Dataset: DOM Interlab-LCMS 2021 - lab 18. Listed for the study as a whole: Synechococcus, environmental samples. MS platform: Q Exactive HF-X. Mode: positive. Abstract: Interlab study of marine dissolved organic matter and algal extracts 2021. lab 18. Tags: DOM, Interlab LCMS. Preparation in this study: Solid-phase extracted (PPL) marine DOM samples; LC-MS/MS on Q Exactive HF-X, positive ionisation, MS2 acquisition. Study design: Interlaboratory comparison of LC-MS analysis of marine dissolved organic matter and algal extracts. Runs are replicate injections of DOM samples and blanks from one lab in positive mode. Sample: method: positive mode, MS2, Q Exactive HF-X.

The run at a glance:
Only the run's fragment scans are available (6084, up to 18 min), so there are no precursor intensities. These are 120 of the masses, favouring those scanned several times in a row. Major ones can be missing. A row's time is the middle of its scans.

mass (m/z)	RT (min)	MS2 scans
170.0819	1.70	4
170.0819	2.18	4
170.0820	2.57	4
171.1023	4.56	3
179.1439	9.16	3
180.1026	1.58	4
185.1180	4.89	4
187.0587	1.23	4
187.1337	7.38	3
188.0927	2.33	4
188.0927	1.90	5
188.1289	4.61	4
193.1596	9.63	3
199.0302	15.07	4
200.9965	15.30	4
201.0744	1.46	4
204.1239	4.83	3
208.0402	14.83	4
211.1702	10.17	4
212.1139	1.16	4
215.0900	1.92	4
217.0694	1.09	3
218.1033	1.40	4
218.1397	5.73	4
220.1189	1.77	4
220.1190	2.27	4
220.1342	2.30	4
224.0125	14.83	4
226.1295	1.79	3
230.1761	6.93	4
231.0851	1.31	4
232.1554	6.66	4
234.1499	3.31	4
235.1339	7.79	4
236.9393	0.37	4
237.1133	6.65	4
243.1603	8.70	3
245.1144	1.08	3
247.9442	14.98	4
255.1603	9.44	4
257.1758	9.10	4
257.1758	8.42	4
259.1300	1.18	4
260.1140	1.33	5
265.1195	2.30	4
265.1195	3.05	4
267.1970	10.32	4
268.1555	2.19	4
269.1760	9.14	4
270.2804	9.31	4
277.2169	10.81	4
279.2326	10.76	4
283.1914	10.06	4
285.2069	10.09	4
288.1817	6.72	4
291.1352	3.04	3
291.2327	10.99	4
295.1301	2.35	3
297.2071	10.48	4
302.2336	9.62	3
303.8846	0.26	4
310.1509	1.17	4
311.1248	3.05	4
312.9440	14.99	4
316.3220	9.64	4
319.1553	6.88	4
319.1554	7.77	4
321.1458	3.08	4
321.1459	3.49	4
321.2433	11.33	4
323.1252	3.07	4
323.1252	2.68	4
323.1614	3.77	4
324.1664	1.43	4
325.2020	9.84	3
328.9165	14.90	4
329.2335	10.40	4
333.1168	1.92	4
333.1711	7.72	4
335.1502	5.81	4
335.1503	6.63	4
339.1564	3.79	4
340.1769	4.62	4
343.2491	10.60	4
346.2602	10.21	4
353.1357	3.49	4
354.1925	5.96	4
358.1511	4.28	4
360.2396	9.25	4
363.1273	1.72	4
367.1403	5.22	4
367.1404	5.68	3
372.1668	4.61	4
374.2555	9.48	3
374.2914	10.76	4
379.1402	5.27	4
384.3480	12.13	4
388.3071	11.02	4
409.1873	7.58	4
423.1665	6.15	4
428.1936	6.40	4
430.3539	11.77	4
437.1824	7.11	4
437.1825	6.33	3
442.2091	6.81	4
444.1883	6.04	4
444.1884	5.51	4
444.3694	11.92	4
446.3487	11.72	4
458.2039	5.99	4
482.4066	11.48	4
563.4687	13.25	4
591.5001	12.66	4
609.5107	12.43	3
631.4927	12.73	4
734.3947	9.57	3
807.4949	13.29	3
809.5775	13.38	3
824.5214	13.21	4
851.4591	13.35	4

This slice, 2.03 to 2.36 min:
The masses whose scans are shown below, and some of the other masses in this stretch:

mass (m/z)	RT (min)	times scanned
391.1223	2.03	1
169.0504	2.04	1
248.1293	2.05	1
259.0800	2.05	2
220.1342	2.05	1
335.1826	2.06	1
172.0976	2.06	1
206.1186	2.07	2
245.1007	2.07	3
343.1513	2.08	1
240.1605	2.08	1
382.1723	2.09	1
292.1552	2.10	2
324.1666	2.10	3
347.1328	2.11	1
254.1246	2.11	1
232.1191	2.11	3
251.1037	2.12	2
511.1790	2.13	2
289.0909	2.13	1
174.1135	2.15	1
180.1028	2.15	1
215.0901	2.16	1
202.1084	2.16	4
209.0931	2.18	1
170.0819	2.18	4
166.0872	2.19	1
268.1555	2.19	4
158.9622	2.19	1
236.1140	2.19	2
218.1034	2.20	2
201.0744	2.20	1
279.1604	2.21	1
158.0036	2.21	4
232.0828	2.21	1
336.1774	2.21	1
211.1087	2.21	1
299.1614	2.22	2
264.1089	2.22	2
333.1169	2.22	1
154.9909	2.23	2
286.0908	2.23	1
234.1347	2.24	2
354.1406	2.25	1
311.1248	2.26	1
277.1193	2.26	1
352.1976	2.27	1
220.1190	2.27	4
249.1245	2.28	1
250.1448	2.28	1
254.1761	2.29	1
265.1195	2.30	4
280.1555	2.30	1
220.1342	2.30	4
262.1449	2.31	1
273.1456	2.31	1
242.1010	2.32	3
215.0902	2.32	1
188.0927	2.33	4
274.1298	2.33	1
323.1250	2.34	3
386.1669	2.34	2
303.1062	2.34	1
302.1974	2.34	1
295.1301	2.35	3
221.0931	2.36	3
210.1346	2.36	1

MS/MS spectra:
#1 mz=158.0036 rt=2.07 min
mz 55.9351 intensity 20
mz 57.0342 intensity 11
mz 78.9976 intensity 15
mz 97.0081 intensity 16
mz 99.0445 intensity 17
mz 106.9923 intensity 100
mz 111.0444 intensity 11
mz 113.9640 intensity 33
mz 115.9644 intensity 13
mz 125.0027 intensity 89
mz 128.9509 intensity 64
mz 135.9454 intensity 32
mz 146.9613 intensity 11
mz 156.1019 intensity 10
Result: Reads as inorganic or metal-containing ion. A better scan would help confirm this. Estimated probability 0.78.

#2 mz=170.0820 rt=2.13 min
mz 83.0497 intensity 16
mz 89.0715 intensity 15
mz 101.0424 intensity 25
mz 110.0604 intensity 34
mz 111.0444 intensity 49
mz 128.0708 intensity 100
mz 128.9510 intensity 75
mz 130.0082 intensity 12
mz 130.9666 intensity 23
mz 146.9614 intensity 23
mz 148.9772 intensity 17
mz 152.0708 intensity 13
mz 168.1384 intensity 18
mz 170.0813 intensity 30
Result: The ion is C8H12NO3+. Estimated probability 0.99.
Peak assignments:
170.0813 = C8H12NO3+ precursor
152.0708 = C8H10NO2+ loss of H2O
128.0708 = C6H10NO2+ loss of C2H2O
111.0444 = C6H7O2+ loss of C2H5NO
110.0604 = C6H8NO+ loss of C2H4O2
83.0497 = C5H7O+ loss of C3H5NO2

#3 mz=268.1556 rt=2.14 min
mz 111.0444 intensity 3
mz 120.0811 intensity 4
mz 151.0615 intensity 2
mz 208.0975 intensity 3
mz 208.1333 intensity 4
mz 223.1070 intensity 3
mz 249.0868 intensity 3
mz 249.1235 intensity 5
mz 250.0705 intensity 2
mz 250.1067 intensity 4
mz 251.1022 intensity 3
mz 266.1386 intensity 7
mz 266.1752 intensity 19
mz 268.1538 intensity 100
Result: Ion formula probably C14H22NO4+.

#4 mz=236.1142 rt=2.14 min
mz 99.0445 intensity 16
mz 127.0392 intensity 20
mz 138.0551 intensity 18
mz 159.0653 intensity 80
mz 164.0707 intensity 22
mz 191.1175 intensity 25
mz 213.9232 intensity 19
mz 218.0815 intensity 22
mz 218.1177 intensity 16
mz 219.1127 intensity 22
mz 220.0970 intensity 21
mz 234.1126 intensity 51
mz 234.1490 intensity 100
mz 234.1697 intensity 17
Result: Ion formula probably C9H18NO6+. A better scan would help confirm this.

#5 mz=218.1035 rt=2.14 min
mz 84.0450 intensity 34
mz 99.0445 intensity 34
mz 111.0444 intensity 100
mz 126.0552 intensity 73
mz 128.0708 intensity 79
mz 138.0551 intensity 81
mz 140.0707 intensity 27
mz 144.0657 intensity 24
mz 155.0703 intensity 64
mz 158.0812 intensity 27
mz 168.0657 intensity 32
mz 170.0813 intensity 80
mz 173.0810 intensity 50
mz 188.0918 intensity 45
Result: The ion is C9H16NO5+. Estimated probability 1.00.
Peak assignments:
188.0918 = C8H14NO4+ loss of CH2O
173.0810 = C8H13O4+ loss of CH3NO
170.0813 = C8H12NO3+ loss of CH4O2
168.0657 = C8H10NO3+
158.0812 = C7H12NO3+ loss of C2H4O2
155.0703 = C8H11O3+ loss of CH5NO2
144.0657 = C6H10NO3+ loss of C3H6O2
140.0707 = C7H10NO2+ loss of C2H6O3
138.0551 = C7H8NO2+
128.0708 = C6H10NO2+ loss of C3H6O3
126.0552 = C6H8NO2+ loss of C3H8O3
111.0444 = C6H7O2+ loss of C3H9NO3
99.0445 = C5H7O2+ loss of C4H9NO3
84.0450 = C4H6NO+ loss of C5H10O4

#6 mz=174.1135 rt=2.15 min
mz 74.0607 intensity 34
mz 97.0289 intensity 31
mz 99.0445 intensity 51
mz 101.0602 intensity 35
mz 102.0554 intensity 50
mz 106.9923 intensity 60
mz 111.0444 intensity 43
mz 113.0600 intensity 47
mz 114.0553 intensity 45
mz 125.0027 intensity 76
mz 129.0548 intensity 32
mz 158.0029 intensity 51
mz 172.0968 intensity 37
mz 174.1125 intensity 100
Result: C8H16NO3+; most likely C8H15NO3 as [M+H]+. No structure assigned. Estimated probability 0.80.
Peak assignments:
174.1125 = C8H16NO3+ precursor
129.0548 = C6H9O3+ loss of C2H7N
114.0553 = C5H8NO2+ loss of C3H8O
113.0600 = C6H9O2+ loss of C2H7NO
111.0444 = C6H7O2+
102.0554 = C4H8NO2+ loss of C4H8O
101.0602 = C5H9O2+ loss of C3H7NO
99.0445 = C5H7O2+ loss of C3H9NO
97.0289 = C5H5O2+
74.0607 = C3H8NO+ loss of C5H8O2

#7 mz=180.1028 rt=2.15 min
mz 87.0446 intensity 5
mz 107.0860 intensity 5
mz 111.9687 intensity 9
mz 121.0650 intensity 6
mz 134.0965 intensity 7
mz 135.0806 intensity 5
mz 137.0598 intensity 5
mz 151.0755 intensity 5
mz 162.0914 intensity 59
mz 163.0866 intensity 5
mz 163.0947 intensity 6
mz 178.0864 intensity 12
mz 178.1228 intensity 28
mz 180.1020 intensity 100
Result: The ion is C10H14NO2+. Estimated probability 0.99.
Peak assignments:
180.1020 = C10H14NO2+ precursor
162.0914 = C10H12NO+ loss of H2O
151.0755 = C9H11O2+ loss of CH3N
137.0598 = C8H9O2+ loss of C2H5N
135.0806 = C9H11O+ loss of CH3NO
134.0965 = C9H12N+ loss of CH2O2
121.0650 = C8H9O+ loss of C2H5NO
107.0860 = C8H11+ loss of C2H3NO2
87.0446 = C4H7O2+ loss of C6H7N

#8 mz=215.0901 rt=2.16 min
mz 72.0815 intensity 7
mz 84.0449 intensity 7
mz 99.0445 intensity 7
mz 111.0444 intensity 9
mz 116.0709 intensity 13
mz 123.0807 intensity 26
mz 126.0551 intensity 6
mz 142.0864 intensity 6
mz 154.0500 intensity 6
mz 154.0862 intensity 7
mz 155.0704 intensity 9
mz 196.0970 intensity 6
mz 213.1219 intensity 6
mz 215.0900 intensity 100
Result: By mass alone: 99.0445 C5H7O2+, 84.0449 C4H6NO+, 72.0815 C4H10N+. Possible markers: 84.0449 (glutamate or glutamine fragment). No formula scored well. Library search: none.

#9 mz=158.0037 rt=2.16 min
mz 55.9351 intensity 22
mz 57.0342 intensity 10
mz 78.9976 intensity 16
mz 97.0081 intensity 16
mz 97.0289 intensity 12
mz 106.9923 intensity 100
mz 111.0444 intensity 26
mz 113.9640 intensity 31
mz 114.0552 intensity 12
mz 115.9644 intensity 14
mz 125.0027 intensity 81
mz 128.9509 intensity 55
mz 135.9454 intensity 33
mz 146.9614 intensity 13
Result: By mass alone: 97.0289 C5H5O2+. No formula scored well. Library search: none.

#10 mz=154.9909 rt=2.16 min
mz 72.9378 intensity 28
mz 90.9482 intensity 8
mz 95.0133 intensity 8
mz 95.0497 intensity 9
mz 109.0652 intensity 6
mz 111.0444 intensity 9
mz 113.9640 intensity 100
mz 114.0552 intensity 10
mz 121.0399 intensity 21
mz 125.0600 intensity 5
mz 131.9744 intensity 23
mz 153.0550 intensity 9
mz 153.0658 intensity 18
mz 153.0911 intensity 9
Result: Probably not a sample metabolite as such: iron adduct ion, FeC4H7N2O+. A better scan would help confirm this. Estimated probability 0.85.

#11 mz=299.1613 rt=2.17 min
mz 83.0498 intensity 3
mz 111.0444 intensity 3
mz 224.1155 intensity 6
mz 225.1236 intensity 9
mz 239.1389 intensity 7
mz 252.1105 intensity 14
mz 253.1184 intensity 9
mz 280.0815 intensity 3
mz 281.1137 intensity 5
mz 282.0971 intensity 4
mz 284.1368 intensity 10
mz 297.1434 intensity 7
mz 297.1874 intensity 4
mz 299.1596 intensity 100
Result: Ion formula probably C14H23N2O5+. Estimated probability 0.80.
Peak assignments:
299.1596 = C14H23N2O5+ precursor
284.1368 = C13H20N2O5+•
253.1184 = C12H17N2O4+ loss of C2H6O
252.1105 = C12H16N2O4+•
239.1389 = C12H19N2O3+ loss of C2H4O2
225.1236 = C11H17N2O3+ loss of C3H6O2
224.1155 = C11H16N2O3+•
111.0444 = C6H7O2+ loss of C8H16N2O3
83.0498 = C5H7O+

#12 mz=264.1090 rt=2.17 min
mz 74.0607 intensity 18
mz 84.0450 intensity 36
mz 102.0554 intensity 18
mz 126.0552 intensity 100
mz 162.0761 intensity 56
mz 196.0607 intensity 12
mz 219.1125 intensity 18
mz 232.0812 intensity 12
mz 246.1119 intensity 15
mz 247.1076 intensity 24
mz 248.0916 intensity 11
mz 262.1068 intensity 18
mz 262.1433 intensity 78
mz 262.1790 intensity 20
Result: Ion formula probably C10H18NO7+. The call may need more than this one scan. Estimated probability 0.62.
Peak assignments:
232.0812 = C9H14NO6+ loss of CH4O
196.0607 = C9H10NO4+
162.0761 = C6H12NO4+ loss of C4H6O3
126.0552 = C6H8NO2+ loss of C4H10O5
102.0554 = C4H8NO2+ loss of C6H10O5
84.0450 = C4H6NO+ loss of C6H12O6
74.0607 = C3H8NO+ loss of C7H10O6

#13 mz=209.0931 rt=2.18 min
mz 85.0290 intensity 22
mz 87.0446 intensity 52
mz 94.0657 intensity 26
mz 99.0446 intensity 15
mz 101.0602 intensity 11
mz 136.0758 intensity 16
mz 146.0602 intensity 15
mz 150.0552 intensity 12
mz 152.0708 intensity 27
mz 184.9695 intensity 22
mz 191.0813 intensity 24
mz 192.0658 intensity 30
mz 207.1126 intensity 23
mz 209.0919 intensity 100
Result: Likely Kynurenine, Nc1ccccc1C(=O)CC(N)C(=O)O (C10H12N2O3, [M+H]+). Estimated probability 0.79.
Possible structures for C10H12N2O3 [M+H]+ (probability):
Kynurenine, Nc1ccccc1C(=O)CC(N)C(=O)O 79%
not listed 21%
Peak assignments:
209.0919 = C10H13N2O3+ precursor
192.0658 = C10H10NO3+ loss of NH3
191.0813 = C10H11N2O2+ loss of H2O
152.0708 = C8H10NO2+ loss of C2H3NO
150.0552 = C8H8NO2+ loss of C2H5NO
146.0602 = C9H8NO+ loss of CH5NO2
136.0758 = C8H10NO+ (*CC(=O)c1ccccc1N)
101.0602 = C5H9O2+ loss of C5H4N2O
99.0446 = C5H7O2+ loss of C5H6N2O
94.0657 = C6H8N+ (*c1ccccc1N)
87.0446 = C4H7O2+ loss of C6H6N2O
85.0290 = C4H5O2+ loss of C6H8N2O

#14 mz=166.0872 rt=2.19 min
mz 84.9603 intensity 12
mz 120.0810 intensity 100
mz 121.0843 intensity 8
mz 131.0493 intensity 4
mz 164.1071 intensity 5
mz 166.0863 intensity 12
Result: C9H11NO2, seen as [M+H]+. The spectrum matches Phenylalanine, NC(Cc1ccccc1)C(=O)O (MSI level 2).
Peak assignments:
166.0863 = C9H12NO2+ precursor
131.0493 = C9H7O+ loss of H2O + NH3
120.0810 = C8H10N+ loss of CH2O2

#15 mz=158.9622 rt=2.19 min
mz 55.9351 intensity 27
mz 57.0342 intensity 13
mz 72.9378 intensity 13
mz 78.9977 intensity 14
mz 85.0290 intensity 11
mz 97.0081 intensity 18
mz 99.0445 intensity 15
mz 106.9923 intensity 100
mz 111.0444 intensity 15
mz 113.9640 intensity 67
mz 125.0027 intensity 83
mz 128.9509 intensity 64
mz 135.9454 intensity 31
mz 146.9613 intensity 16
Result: Reads as salt cluster ion. Estimated probability 0.80.

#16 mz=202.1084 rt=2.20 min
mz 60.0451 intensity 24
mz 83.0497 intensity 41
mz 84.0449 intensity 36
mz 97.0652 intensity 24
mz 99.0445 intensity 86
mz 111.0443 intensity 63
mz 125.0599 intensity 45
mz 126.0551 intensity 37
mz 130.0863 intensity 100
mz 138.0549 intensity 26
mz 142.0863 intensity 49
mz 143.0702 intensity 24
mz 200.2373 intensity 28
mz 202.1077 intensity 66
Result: The ion is C9H16NO4+. Estimated probability 1.00.
Peak assignments:
202.1077 = C9H16NO4+ precursor
143.0702 = C7H11O3+ loss of C2H5NO
142.0863 = C7H12NO2+ loss of C2H4O2
138.0549 = C7H8NO2+
130.0863 = C6H12NO2+ loss of C3H4O2
126.0551 = C6H8NO2+ loss of C3H8O2
125.0599 = C7H9O2+ loss of C2H7NO2
111.0443 = C6H7O2+ loss of C3H9NO2
99.0445 = C5H7O2+ loss of C4H9NO2
97.0652 = C6H9O+ loss of C3H7NO3
84.0449 = C4H6NO+ loss of C5H10O3
83.0497 = C5H7O+ loss of C4H9NO3
60.0451 = C2H6NO+ loss of C7H10O3

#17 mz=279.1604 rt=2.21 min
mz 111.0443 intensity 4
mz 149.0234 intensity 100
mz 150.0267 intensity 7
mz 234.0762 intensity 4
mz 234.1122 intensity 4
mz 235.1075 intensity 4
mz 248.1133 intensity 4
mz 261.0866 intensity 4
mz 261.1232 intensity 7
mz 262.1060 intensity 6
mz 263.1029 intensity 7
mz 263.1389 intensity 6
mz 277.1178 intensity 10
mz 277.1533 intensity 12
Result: C16H23O4+; most likely C16H22O4 as [M+H]+. No structure assigned. Estimated probability 0.97.
Possible structures for C16H22O4 [M+H]+ (probability):
Dibutyl phthalate, CCCCOC(=O)c1ccccc1C(=O)OCCCC 24%
Diisobutyl phthalate, CC(C)COC(=O)c1ccccc1C(=O)OCC(C)C 5%
Butyl isobutyl phthalate, CCCCOC(=O)c1ccccc1C(=O)OCC(C)C 3%
not listed 68%
Peak assignments:
149.0234 = C8H5O3+ loss of C8H18O

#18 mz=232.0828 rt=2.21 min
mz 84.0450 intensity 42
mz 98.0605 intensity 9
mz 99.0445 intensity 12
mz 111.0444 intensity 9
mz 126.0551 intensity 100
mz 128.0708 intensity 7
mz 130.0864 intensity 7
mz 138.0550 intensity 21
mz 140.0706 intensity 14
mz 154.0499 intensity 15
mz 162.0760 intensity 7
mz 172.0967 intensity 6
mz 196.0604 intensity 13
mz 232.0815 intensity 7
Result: The ion is C9H14NO6+. Estimated probability 1.00.
Peak assignments:
232.0815 = C9H14NO6+ precursor
196.0604 = C9H10NO4+ loss of 2 H2O
162.0760 = C6H12NO4+ loss of C3H2O2
154.0499 = C7H8NO3+ loss of C2H6O3
140.0706 = C7H10NO2+ loss of C2H4O4
138.0550 = C7H8NO2+ loss of C2H6O4
130.0864 = C6H12NO2+ loss of C3H2O4
128.0708 = C6H10NO2+ loss of C3H4O4
126.0551 = C6H8NO2+ loss of C3H6O4
111.0444 = C6H7O2+ loss of C3H7NO4
99.0445 = C5H7O2+ loss of C4H7NO4
98.0605 = C5H8NO+ loss of C4H6O5
84.0450 = C4H6NO+ loss of C5H8O5

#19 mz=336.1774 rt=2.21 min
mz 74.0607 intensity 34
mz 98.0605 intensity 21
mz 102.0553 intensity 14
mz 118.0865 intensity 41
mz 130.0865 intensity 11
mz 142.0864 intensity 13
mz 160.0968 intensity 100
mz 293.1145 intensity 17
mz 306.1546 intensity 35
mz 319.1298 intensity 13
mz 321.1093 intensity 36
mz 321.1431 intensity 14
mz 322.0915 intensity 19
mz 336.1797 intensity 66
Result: By mass alone: 118.0865 C5H12NO2+, 102.0553 C4H8NO2+, 98.0605 C5H8NO+, 74.0607 C3H8NO+. No formula scored well. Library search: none.

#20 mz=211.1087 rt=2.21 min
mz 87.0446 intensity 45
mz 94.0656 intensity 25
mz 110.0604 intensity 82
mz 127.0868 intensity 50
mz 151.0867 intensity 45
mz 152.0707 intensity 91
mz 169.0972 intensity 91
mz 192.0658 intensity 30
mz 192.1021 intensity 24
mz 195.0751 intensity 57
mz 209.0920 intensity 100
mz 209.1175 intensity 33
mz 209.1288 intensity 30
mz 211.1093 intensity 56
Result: The ion is C10H15N2O3+. Estimated probability 0.99.
Peak assignments:
211.1093 = C10H15N2O3+ precursor
169.0972 = C8H13N2O2+ loss of C2H2O
152.0707 = C8H10NO2+ loss of C2H5NO
151.0867 = C8H11N2O+ loss of C2H4O2
127.0868 = C6H11N2O+ loss of C4H4O2
110.0604 = C6H8NO+ loss of C4H7NO2
94.0656 = C6H8N+ loss of C4H7NO3
87.0446 = C4H7O2+ loss of C6H8N2O

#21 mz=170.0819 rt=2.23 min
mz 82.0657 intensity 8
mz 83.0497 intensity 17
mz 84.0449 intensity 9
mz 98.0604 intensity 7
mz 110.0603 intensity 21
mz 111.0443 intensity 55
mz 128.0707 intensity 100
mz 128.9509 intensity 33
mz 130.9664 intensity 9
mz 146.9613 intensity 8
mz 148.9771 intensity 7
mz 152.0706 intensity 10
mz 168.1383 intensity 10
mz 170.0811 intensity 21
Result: The ion is C8H12NO3+. Estimated probability 1.00.
Peak assignments:
170.0811 = C8H12NO3+ precursor
152.0706 = C8H10NO2+ loss of H2O
128.0707 = C6H10NO2+ loss of C2H2O
111.0443 = C6H7O2+ loss of C2H5NO
110.0603 = C6H8NO+ loss of C2H4O2
98.0604 = C5H8NO+ loss of C3H4O2
84.0449 = C4H6NO+ loss of C4H6O2
83.0497 = C5H7O+ loss of C3H5NO2
82.0657 = C5H8N+ loss of C3H4O3

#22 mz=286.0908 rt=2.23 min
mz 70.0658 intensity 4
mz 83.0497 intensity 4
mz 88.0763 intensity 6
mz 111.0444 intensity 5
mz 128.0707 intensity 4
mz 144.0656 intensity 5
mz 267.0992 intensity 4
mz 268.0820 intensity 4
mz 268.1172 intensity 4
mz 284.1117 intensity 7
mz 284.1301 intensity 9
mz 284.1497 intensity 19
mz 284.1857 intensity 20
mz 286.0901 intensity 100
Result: The ion is C10H17NNaO7+. This ion alone may not settle the call.

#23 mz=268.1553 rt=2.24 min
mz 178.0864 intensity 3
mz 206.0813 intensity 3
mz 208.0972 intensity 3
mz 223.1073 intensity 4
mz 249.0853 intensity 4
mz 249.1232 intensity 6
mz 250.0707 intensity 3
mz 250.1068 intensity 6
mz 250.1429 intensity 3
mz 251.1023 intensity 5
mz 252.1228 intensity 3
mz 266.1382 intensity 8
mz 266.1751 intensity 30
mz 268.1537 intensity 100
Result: Ion formula probably C14H22NO4+.

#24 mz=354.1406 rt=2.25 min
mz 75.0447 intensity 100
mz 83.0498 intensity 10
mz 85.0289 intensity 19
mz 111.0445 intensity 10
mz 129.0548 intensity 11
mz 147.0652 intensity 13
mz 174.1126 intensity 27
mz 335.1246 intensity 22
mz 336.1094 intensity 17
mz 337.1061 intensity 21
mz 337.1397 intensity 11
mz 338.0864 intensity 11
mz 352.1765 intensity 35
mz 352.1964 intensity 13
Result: Ion formula probably C13H24NO10+. Estimated probability 0.59.
Peak assignments:
174.1126 = C8H16NO3+ loss of C5H8O7
147.0652 = C6H11O4+
129.0548 = C6H9O3+
111.0445 = C6H7O2+
85.0289 = C4H5O2+
83.0498 = C5H7O+
75.0447 = C3H7O2+

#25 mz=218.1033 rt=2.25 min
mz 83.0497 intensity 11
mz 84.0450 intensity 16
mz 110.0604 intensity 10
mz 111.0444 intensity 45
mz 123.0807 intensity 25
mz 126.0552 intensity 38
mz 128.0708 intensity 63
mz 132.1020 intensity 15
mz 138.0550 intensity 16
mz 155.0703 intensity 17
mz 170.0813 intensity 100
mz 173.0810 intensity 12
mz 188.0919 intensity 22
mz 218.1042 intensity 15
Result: The ion is C9H16NO5+. Estimated probability 1.00.
Peak assignments:
218.1042 = C9H16NO5+ precursor
188.0919 = C8H14NO4+ loss of CH2O
173.0810 = C8H13O4+ loss of CH3NO
170.0813 = C8H12NO3+ loss of CH4O2
155.0703 = C8H11O3+ loss of CH5NO2
138.0550 = C7H8NO2+
132.1020 = C6H14NO2+ loss of C3H2O3
128.0708 = C6H10NO2+ loss of C3H6O3
126.0552 = C6H8NO2+ loss of C3H8O3
123.0807 = C8H11O+ loss of CH5NO4
111.0444 = C6H7O2+ loss of C3H9NO3
110.0604 = C6H8NO+ loss of C3H8O4
84.0450 = C4H6NO+ loss of C5H10O4
83.0497 = C5H7O+ loss of C4H9NO4

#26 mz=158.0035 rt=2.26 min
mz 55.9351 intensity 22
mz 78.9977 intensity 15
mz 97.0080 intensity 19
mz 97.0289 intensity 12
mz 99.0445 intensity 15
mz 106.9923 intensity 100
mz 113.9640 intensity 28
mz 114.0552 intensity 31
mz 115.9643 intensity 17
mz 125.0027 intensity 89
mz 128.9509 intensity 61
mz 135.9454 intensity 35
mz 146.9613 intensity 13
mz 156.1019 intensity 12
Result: By mass alone: 97.0289 C5H5O2+. No formula scored well. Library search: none.

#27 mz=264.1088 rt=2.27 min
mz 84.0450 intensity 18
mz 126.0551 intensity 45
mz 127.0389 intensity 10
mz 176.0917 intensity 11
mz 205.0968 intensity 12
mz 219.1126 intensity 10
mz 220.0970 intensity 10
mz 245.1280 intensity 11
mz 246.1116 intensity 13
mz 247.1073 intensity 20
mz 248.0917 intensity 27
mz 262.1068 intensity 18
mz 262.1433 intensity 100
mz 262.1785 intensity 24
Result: Losses from the precursor: C6H12O6 to 84.0450. By mass alone: 84.0450 C4H6NO+. Possible markers: 84.0450 (glutamate or glutamine fragment). No formula scored well. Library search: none.

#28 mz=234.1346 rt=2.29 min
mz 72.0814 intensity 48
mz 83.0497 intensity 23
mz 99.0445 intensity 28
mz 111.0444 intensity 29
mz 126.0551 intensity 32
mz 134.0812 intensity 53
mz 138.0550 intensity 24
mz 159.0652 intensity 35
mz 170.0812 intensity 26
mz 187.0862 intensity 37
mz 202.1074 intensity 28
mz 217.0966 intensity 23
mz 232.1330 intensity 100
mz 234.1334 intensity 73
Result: Ion formula probably C10H20NO5+. This ion alone may not settle the call. Estimated probability 0.66.
Peak assignments:
234.1334 = C10H20NO5+ precursor
202.1074 = C9H16NO4+ loss of CH4O
170.0812 = C8H12NO3+
159.0652 = C7H11O4+ loss of C3H9NO
111.0444 = C6H7O2+
99.0445 = C5H7O2+ loss of C5H13NO3
83.0497 = C5H7O+ loss of C5H13NO4

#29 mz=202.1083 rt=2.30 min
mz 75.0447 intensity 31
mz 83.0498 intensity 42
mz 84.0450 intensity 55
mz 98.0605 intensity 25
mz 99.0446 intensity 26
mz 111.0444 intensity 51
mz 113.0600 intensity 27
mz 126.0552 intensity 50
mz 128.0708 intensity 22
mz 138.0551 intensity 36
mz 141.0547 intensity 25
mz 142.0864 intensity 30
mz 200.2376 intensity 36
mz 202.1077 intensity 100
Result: The ion is C9H16NO4+. Estimated probability 1.00.
Peak assignments:
202.1077 = C9H16NO4+ precursor
142.0864 = C7H12NO2+ loss of C2H4O2
141.0547 = C7H9O3+ loss of C2H7NO
138.0551 = C7H8NO2+
128.0708 = C6H10NO2+ loss of C3H6O2
126.0552 = C6H8NO2+ loss of C3H8O2
113.0600 = C6H9O2+ loss of C3H7NO2
111.0444 = C6H7O2+ loss of C3H9NO2
99.0446 = C5H7O2+ loss of C4H9NO2
98.0605 = C5H8NO+ loss of C4H8O3
84.0450 = C4H6NO+ loss of C5H10O3
83.0498 = C5H7O+ loss of C4H9NO3
75.0447 = C3H7O2+ loss of C6H9NO2

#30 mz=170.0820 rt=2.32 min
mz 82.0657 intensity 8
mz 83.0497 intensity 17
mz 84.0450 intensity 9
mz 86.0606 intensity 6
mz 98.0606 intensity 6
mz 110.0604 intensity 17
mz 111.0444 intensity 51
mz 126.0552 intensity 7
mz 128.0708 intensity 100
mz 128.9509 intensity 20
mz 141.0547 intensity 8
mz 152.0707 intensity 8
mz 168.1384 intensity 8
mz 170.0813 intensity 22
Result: The ion is C8H12NO3+. Estimated probability 1.00.
Peak assignments:
170.0813 = C8H12NO3+ precursor
152.0707 = C8H10NO2+ loss of H2O
141.0547 = C7H9O3+ loss of CH3N
128.0708 = C6H10NO2+ loss of C2H2O
126.0552 = C6H8NO2+ loss of C2H4O
111.0444 = C6H7O2+ loss of C2H5NO
110.0604 = C6H8NO+ loss of C2H4O2
98.0606 = C5H8NO+ loss of C3H4O2
86.0606 = C4H8NO+ loss of C4H4O2
84.0450 = C4H6NO+ loss of C4H6O2
83.0497 = C5H7O+ loss of C3H5NO2
82.0657 = C5H8N+ loss of C3H4O3

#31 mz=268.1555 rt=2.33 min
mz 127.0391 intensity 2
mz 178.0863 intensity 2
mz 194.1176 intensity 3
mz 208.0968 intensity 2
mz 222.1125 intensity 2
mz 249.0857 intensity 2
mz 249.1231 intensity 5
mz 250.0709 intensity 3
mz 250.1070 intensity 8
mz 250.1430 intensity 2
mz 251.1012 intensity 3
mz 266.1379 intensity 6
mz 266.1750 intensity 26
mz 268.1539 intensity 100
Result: Ion formula probably C14H22NO4+.

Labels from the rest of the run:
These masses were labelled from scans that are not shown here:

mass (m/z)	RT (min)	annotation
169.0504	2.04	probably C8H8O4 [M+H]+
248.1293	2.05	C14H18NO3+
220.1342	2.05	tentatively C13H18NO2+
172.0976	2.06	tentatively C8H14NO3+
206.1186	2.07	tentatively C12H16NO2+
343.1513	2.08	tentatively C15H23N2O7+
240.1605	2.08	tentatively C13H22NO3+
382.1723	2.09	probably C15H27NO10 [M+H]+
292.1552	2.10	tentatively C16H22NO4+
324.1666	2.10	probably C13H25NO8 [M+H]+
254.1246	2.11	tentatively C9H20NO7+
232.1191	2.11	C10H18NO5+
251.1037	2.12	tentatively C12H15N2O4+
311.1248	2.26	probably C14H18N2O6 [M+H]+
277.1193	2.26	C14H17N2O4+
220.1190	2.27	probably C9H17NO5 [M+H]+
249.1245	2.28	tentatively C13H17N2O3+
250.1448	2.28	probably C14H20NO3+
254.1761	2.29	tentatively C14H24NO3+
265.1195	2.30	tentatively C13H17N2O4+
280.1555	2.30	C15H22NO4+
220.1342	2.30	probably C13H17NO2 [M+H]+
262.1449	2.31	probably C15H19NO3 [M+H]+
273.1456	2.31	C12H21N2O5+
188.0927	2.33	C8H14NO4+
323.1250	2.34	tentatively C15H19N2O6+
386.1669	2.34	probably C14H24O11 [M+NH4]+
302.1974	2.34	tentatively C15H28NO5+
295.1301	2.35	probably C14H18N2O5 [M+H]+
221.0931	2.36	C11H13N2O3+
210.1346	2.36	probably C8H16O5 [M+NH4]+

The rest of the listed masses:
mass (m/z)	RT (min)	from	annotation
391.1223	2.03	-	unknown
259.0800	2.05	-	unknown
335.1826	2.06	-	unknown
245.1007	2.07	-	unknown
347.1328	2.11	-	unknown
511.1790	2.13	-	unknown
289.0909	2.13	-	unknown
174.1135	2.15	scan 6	probably C8H15NO3 [M+H]+
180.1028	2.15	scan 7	C10H14NO2+
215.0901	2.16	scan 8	unknown
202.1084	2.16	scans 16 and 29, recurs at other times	C9H16NO4+ (perhaps background, or a peak's tail)
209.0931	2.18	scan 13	likely Kynurenine, C10H12N2O3 [M+H]+
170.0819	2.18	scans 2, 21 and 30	C8H12NO3+
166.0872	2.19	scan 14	putatively Phenylalanine, C9H11NO2 [M+H]+
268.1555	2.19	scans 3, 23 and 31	tentatively C14H22NO4+
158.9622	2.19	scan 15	probably a salt cluster ion
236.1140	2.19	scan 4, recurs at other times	tentatively C9H18NO6+ (perhaps background, or a peak's tail)
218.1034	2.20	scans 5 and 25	C9H16NO5+
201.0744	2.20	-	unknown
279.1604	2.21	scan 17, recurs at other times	probably C16H22O4 [M+H]+ (perhaps background, or a peak's tail)
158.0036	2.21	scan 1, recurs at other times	probably an inorganic or metal-containing ion (perhaps background, or a peak's tail)
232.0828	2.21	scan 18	C9H14NO6+
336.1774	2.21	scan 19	unknown
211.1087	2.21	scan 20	C10H15N2O3+
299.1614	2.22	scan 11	tentatively C14H23N2O5+
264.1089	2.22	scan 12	tentatively C10H18NO7+
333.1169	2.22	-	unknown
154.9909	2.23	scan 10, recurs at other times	probably an iron adduct ion (perhaps background, or a peak's tail)
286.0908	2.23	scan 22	probably C10H17NNaO7+
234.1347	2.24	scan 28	tentatively C10H20NO5+
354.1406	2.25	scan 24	tentatively C13H24NO10+
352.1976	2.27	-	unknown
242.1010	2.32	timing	probably [M+Na]+ of the molecule that gives 220.1190 (C9H17NO5)
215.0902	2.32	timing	probably [M+Na]+ of the molecule that gives 210.1346 (C8H16O5)
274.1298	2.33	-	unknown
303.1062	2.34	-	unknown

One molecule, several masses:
- At 2.27 min, 2 masses probably come from one molecule, C9H17NO5: 220.1190 [M+H]+ and 242.1010 [M+Na]+.
- At 2.36 min, 2 masses probably come from one molecule, C8H16O5: 210.1346 [M+NH4]+ and 215.0902 [M+Na]+.